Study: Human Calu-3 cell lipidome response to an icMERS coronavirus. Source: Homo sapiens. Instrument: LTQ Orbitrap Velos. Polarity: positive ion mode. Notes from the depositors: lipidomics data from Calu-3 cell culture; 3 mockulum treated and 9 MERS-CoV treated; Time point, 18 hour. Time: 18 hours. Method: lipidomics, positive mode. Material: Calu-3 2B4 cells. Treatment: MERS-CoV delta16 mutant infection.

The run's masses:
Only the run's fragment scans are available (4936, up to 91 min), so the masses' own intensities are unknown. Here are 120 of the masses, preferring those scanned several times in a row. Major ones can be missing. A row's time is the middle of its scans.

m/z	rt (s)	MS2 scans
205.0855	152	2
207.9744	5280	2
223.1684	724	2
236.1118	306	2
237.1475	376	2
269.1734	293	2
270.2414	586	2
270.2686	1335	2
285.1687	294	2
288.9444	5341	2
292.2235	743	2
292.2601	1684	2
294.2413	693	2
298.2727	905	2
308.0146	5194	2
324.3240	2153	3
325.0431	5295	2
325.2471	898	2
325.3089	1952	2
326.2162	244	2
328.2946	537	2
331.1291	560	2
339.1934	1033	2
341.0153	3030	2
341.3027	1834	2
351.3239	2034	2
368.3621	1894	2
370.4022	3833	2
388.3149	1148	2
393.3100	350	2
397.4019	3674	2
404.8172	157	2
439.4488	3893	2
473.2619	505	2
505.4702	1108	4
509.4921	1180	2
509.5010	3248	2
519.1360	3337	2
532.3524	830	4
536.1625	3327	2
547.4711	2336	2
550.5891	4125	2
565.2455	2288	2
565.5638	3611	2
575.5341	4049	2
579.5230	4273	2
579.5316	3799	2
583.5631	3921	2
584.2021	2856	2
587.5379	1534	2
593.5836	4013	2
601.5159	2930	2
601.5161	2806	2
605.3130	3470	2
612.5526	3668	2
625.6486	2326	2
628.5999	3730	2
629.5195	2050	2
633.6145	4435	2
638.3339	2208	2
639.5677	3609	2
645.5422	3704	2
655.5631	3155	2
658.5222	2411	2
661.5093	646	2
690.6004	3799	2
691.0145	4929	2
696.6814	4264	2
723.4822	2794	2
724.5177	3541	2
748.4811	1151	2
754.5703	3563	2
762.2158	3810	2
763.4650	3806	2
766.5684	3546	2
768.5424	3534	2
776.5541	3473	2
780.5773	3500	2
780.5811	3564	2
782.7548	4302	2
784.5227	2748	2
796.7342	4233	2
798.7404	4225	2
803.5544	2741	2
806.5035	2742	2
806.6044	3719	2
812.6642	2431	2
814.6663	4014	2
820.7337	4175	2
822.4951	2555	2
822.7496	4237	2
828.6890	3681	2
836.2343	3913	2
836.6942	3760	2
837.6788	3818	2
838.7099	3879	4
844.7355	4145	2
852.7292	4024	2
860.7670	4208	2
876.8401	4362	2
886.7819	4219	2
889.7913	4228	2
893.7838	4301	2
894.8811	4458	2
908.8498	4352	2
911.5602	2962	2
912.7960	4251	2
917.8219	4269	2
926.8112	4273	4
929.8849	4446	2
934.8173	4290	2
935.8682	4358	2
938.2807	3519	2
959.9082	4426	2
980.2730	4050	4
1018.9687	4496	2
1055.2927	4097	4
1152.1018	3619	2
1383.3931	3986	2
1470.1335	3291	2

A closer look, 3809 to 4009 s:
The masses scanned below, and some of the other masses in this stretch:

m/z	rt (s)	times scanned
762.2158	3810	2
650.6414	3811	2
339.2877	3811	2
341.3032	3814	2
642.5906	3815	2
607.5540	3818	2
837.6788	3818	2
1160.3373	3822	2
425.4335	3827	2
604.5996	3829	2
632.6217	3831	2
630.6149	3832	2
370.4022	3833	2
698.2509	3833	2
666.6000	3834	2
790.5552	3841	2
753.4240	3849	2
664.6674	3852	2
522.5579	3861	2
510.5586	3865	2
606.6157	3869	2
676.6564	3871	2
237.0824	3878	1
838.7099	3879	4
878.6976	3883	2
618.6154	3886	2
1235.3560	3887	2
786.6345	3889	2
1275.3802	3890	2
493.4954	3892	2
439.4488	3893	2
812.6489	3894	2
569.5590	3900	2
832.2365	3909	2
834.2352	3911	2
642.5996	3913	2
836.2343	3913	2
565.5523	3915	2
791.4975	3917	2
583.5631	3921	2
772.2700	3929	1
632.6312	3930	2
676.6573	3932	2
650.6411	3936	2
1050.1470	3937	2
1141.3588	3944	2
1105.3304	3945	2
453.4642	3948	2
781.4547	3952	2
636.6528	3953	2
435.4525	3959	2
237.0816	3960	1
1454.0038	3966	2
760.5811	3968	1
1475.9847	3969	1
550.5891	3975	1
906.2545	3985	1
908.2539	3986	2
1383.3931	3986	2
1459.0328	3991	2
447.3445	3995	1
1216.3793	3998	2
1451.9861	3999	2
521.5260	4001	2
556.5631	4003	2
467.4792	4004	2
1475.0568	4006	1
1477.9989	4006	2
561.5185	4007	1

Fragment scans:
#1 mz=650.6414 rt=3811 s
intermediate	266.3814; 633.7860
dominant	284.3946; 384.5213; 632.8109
Ion formula C42H84NO3+; adduct and structure open. A better scan would help confirm this.

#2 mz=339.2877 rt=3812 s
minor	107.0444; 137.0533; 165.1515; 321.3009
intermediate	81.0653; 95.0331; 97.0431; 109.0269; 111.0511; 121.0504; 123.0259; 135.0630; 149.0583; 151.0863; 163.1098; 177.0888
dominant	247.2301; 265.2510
Ion formula probably C21H39O3+. Some main peaks are unassigned, so the spectrum may be mixed.

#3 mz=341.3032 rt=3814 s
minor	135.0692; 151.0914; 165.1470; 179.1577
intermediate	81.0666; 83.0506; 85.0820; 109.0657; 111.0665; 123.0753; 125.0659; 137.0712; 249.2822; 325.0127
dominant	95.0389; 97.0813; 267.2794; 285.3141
Ion formula probably C21H41O3+. Some main peaks are unassigned, so the spectrum may be mixed.

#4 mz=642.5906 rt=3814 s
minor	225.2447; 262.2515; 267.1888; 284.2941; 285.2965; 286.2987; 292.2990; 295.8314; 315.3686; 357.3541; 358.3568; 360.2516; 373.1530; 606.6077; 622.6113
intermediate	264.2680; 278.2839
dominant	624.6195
Ion formula probably C39H78NO5+. The selected precursor is its M+2 isotope peak.

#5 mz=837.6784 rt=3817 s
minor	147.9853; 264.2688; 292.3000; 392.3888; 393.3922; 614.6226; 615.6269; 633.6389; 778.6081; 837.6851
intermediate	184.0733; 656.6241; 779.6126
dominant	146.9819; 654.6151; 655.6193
Ion formula C47H95N2NaO6P+; adduct and structure open. (p = 0.96).
Peaks:
  m/z 146.9819 C2H5NaO4P+
  m/z 837.6851 C47H95N2NaO6P+ precursor

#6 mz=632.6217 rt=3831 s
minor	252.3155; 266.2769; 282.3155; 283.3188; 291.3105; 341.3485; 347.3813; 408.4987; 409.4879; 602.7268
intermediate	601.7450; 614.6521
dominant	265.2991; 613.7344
Ion formula C42H80NO2+; adduct and structure open. The selected precursor is its M+2 isotope peak.

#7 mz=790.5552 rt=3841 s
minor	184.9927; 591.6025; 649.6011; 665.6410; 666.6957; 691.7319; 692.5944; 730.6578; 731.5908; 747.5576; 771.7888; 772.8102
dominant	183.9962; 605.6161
Ion formula C42H81NO10P+; adduct and structure open. A better scan would help confirm this.

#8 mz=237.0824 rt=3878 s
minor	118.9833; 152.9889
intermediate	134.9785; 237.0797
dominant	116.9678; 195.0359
Reads as inorganic or metal-containing ion. (p = 0.93)

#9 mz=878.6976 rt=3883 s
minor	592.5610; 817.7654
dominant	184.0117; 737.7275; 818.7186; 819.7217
Ion formula C52H97NO7P+; adduct and structure open. A better scan would help confirm this.

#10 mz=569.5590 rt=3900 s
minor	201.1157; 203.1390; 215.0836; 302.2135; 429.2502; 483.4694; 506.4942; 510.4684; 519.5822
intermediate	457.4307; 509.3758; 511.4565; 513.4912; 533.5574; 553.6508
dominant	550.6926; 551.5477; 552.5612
Ion formula probably C35H73N2O3+. Another ion of the same compound would help confirm this.

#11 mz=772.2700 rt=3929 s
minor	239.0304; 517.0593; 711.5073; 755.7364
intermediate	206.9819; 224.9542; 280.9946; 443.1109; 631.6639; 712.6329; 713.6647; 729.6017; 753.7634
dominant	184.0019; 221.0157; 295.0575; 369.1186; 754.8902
Reads as siloxane background ion. A better scan would help confirm this. (p = 0.93)

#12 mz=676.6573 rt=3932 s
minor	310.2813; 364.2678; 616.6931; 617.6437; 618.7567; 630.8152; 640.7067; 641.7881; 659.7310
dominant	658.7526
Ion formula C44H86NO3+; adduct and structure open. A better scan would help confirm this.

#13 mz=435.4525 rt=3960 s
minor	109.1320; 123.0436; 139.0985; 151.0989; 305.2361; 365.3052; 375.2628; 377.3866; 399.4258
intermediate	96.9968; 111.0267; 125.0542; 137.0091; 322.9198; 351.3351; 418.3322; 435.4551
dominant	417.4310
Ion formula C30H59O+; adduct and structure open. A better scan would help confirm this. Some main peaks are unassigned, so the spectrum may be mixed.

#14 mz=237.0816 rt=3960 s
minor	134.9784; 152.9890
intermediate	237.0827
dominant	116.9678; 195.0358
Reads as inorganic or metal-containing ion. (p = 0.93)

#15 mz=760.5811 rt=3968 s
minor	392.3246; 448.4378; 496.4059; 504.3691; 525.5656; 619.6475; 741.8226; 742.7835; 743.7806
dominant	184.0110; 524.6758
Ion formula probably C42H83NO8P+. A better scan would help confirm this. Some main peaks are unassigned, so the spectrum may be mixed.

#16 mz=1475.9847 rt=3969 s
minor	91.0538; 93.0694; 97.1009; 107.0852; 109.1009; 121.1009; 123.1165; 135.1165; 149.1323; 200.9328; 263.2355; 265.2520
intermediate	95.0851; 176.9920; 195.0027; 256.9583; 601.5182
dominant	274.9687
Ion formula probably C81H146NaO17P2+. (p = 0.71). Class: Glycerophospholipids.
Peaks:
  m/z 93.0694 C7H9+
  m/z 95.0851 C7H11+
  m/z 107.0852 C8H11+
  m/z 109.1009 C8H13+
  m/z 121.1009 C9H13+
  m/z 123.1165 C9H15+
  m/z 135.1165 C10H15+
  m/z 176.9920 C3H7NaO5P+
  m/z 195.0027 C3H9NaO6P+
  m/z 256.9583 C3H8NaO8P2+
  m/z 265.2520 C18H33O+
  m/z 274.9687 C3H10NaO9P2+

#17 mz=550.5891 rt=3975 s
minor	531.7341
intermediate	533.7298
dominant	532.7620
Ion formula C37H76NO+; adduct and structure open. A better scan would help confirm this.

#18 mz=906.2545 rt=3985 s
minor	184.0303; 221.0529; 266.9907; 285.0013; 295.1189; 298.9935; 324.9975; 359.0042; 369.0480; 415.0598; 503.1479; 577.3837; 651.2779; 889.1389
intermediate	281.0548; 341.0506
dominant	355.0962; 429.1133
Reads as siloxane background ion. A better scan would help confirm this. (p = 0.93)

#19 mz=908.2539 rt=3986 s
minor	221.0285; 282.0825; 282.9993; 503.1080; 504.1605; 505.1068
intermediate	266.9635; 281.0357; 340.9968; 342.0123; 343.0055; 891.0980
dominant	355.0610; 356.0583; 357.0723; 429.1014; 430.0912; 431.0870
Reads as siloxane background ion. A better scan would help confirm this. (p = 0.93)

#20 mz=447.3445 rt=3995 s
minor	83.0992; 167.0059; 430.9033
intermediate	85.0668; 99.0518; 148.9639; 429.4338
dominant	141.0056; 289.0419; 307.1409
Ion formula probably C28H47O4+. Some main peaks are unassigned, so the spectrum may be mixed.

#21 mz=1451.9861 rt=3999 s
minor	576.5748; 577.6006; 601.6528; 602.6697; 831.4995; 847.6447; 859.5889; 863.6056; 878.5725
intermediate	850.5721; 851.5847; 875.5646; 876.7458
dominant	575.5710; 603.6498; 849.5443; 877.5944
Ion formula probably C79H146NaO17P2+. A better scan would help confirm this. Some main peaks are unassigned, so the spectrum may be mixed.

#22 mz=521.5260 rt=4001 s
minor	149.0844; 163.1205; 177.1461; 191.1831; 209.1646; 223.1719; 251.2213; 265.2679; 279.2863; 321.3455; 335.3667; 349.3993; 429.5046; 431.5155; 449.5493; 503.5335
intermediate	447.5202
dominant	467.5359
Reads as inorganic or metal-containing ion. A better scan would help confirm this. (p = 0.78)

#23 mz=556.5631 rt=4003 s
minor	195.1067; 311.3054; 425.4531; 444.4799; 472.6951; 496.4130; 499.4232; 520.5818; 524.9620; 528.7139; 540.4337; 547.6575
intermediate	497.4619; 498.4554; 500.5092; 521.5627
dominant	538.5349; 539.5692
Ion formula probably C35H74NO3+.

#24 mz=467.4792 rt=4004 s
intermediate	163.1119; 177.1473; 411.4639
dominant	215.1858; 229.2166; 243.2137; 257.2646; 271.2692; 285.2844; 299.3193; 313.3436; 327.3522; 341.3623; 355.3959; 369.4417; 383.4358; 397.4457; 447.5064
Ion formula probably C31H63O2+. A better scan would help confirm this. Some main peaks are unassigned, so the spectrum may be mixed.

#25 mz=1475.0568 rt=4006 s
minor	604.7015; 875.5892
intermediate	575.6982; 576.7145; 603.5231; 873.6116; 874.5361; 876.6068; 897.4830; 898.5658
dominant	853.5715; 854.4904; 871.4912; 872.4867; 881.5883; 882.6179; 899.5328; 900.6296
Ion formula probably C81H152NO17P2+. The selected precursor is its M+2 isotope peak.

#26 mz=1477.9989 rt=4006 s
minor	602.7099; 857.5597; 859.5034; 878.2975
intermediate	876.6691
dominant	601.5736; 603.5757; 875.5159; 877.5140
Ion formula probably C81H148NaO17P2+. A better scan would help confirm this. Some main peaks are unassigned, so the spectrum may be mixed.

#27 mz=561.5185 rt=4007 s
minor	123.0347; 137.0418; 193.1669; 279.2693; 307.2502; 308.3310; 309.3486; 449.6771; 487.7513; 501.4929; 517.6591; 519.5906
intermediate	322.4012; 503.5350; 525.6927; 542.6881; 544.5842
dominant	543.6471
Ion formula probably C35H70NaO3+. Another ion of the same compound would help confirm this.

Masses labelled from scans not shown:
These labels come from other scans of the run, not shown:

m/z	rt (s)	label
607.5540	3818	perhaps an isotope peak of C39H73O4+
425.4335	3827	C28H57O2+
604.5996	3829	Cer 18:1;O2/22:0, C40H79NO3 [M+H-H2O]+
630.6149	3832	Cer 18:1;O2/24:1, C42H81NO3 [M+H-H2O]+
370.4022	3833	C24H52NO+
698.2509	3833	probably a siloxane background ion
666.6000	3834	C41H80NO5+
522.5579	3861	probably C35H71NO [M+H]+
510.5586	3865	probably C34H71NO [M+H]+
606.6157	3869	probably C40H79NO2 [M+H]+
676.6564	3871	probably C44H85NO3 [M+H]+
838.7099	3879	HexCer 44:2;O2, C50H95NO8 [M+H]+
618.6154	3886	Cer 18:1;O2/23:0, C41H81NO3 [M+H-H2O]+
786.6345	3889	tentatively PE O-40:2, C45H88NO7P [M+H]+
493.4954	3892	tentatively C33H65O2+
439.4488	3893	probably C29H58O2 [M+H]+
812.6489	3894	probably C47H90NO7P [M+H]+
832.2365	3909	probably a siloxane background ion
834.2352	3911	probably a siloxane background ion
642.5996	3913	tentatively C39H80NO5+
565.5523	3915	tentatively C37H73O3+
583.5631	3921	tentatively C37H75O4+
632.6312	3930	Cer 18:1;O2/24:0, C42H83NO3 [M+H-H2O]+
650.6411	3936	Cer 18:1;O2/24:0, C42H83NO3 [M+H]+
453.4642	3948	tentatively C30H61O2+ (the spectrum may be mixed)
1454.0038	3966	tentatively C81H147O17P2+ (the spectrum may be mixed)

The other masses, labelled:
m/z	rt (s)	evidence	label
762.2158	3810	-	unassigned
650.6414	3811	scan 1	probably C42H84NO3+
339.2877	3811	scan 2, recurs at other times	tentatively C21H39O3+ (the spectrum may be mixed) (perhaps background, or a peak's tail)
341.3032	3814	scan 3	tentatively C21H41O3+ (the spectrum may be mixed)
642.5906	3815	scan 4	perhaps an isotope peak of C39H78NO5+
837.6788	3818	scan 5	C47H95N2NaO6P+
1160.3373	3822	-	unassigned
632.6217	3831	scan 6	perhaps an isotope peak of C42H80NO2+
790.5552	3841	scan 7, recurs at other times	probably C42H81NO10P+ (perhaps background, or a peak's tail)
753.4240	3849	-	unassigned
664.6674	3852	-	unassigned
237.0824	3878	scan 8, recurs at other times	probably an inorganic or metal-containing ion (perhaps background, or a peak's tail)
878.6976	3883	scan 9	probably C52H97NO7P+
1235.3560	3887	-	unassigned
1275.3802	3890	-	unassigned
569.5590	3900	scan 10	tentatively C35H73N2O3+
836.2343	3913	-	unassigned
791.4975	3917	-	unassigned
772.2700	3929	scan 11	probably a siloxane background ion
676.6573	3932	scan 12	probably C44H86NO3+
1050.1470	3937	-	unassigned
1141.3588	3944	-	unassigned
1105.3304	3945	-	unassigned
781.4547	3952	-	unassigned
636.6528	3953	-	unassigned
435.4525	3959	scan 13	probably C30H59O+ (the spectrum may be mixed)
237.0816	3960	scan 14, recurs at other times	probably an inorganic or metal-containing ion (perhaps background, or a peak's tail)
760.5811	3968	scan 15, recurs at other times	tentatively C42H83NO8P+ (the spectrum may be mixed) (perhaps background, or a peak's tail)
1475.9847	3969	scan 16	tentatively C81H146NaO17P2+
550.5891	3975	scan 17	probably C37H76NO+
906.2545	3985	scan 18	probably a siloxane background ion
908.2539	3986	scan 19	probably a siloxane background ion
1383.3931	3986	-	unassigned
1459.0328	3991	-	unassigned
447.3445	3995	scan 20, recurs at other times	tentatively C28H47O4+ (the spectrum may be mixed) (perhaps background, or a peak's tail)
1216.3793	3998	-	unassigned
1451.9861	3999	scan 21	tentatively C79H146NaO17P2+ (the spectrum may be mixed)
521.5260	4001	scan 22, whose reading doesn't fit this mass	unassigned
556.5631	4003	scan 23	tentatively C35H74NO3+
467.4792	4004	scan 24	tentatively C31H63O2+ (the spectrum may be mixed)
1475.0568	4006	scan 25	perhaps an isotope peak of C81H152NO17P2+
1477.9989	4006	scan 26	tentatively C81H148NaO17P2+ (the spectrum may be mixed)
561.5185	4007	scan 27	tentatively C35H70NaO3+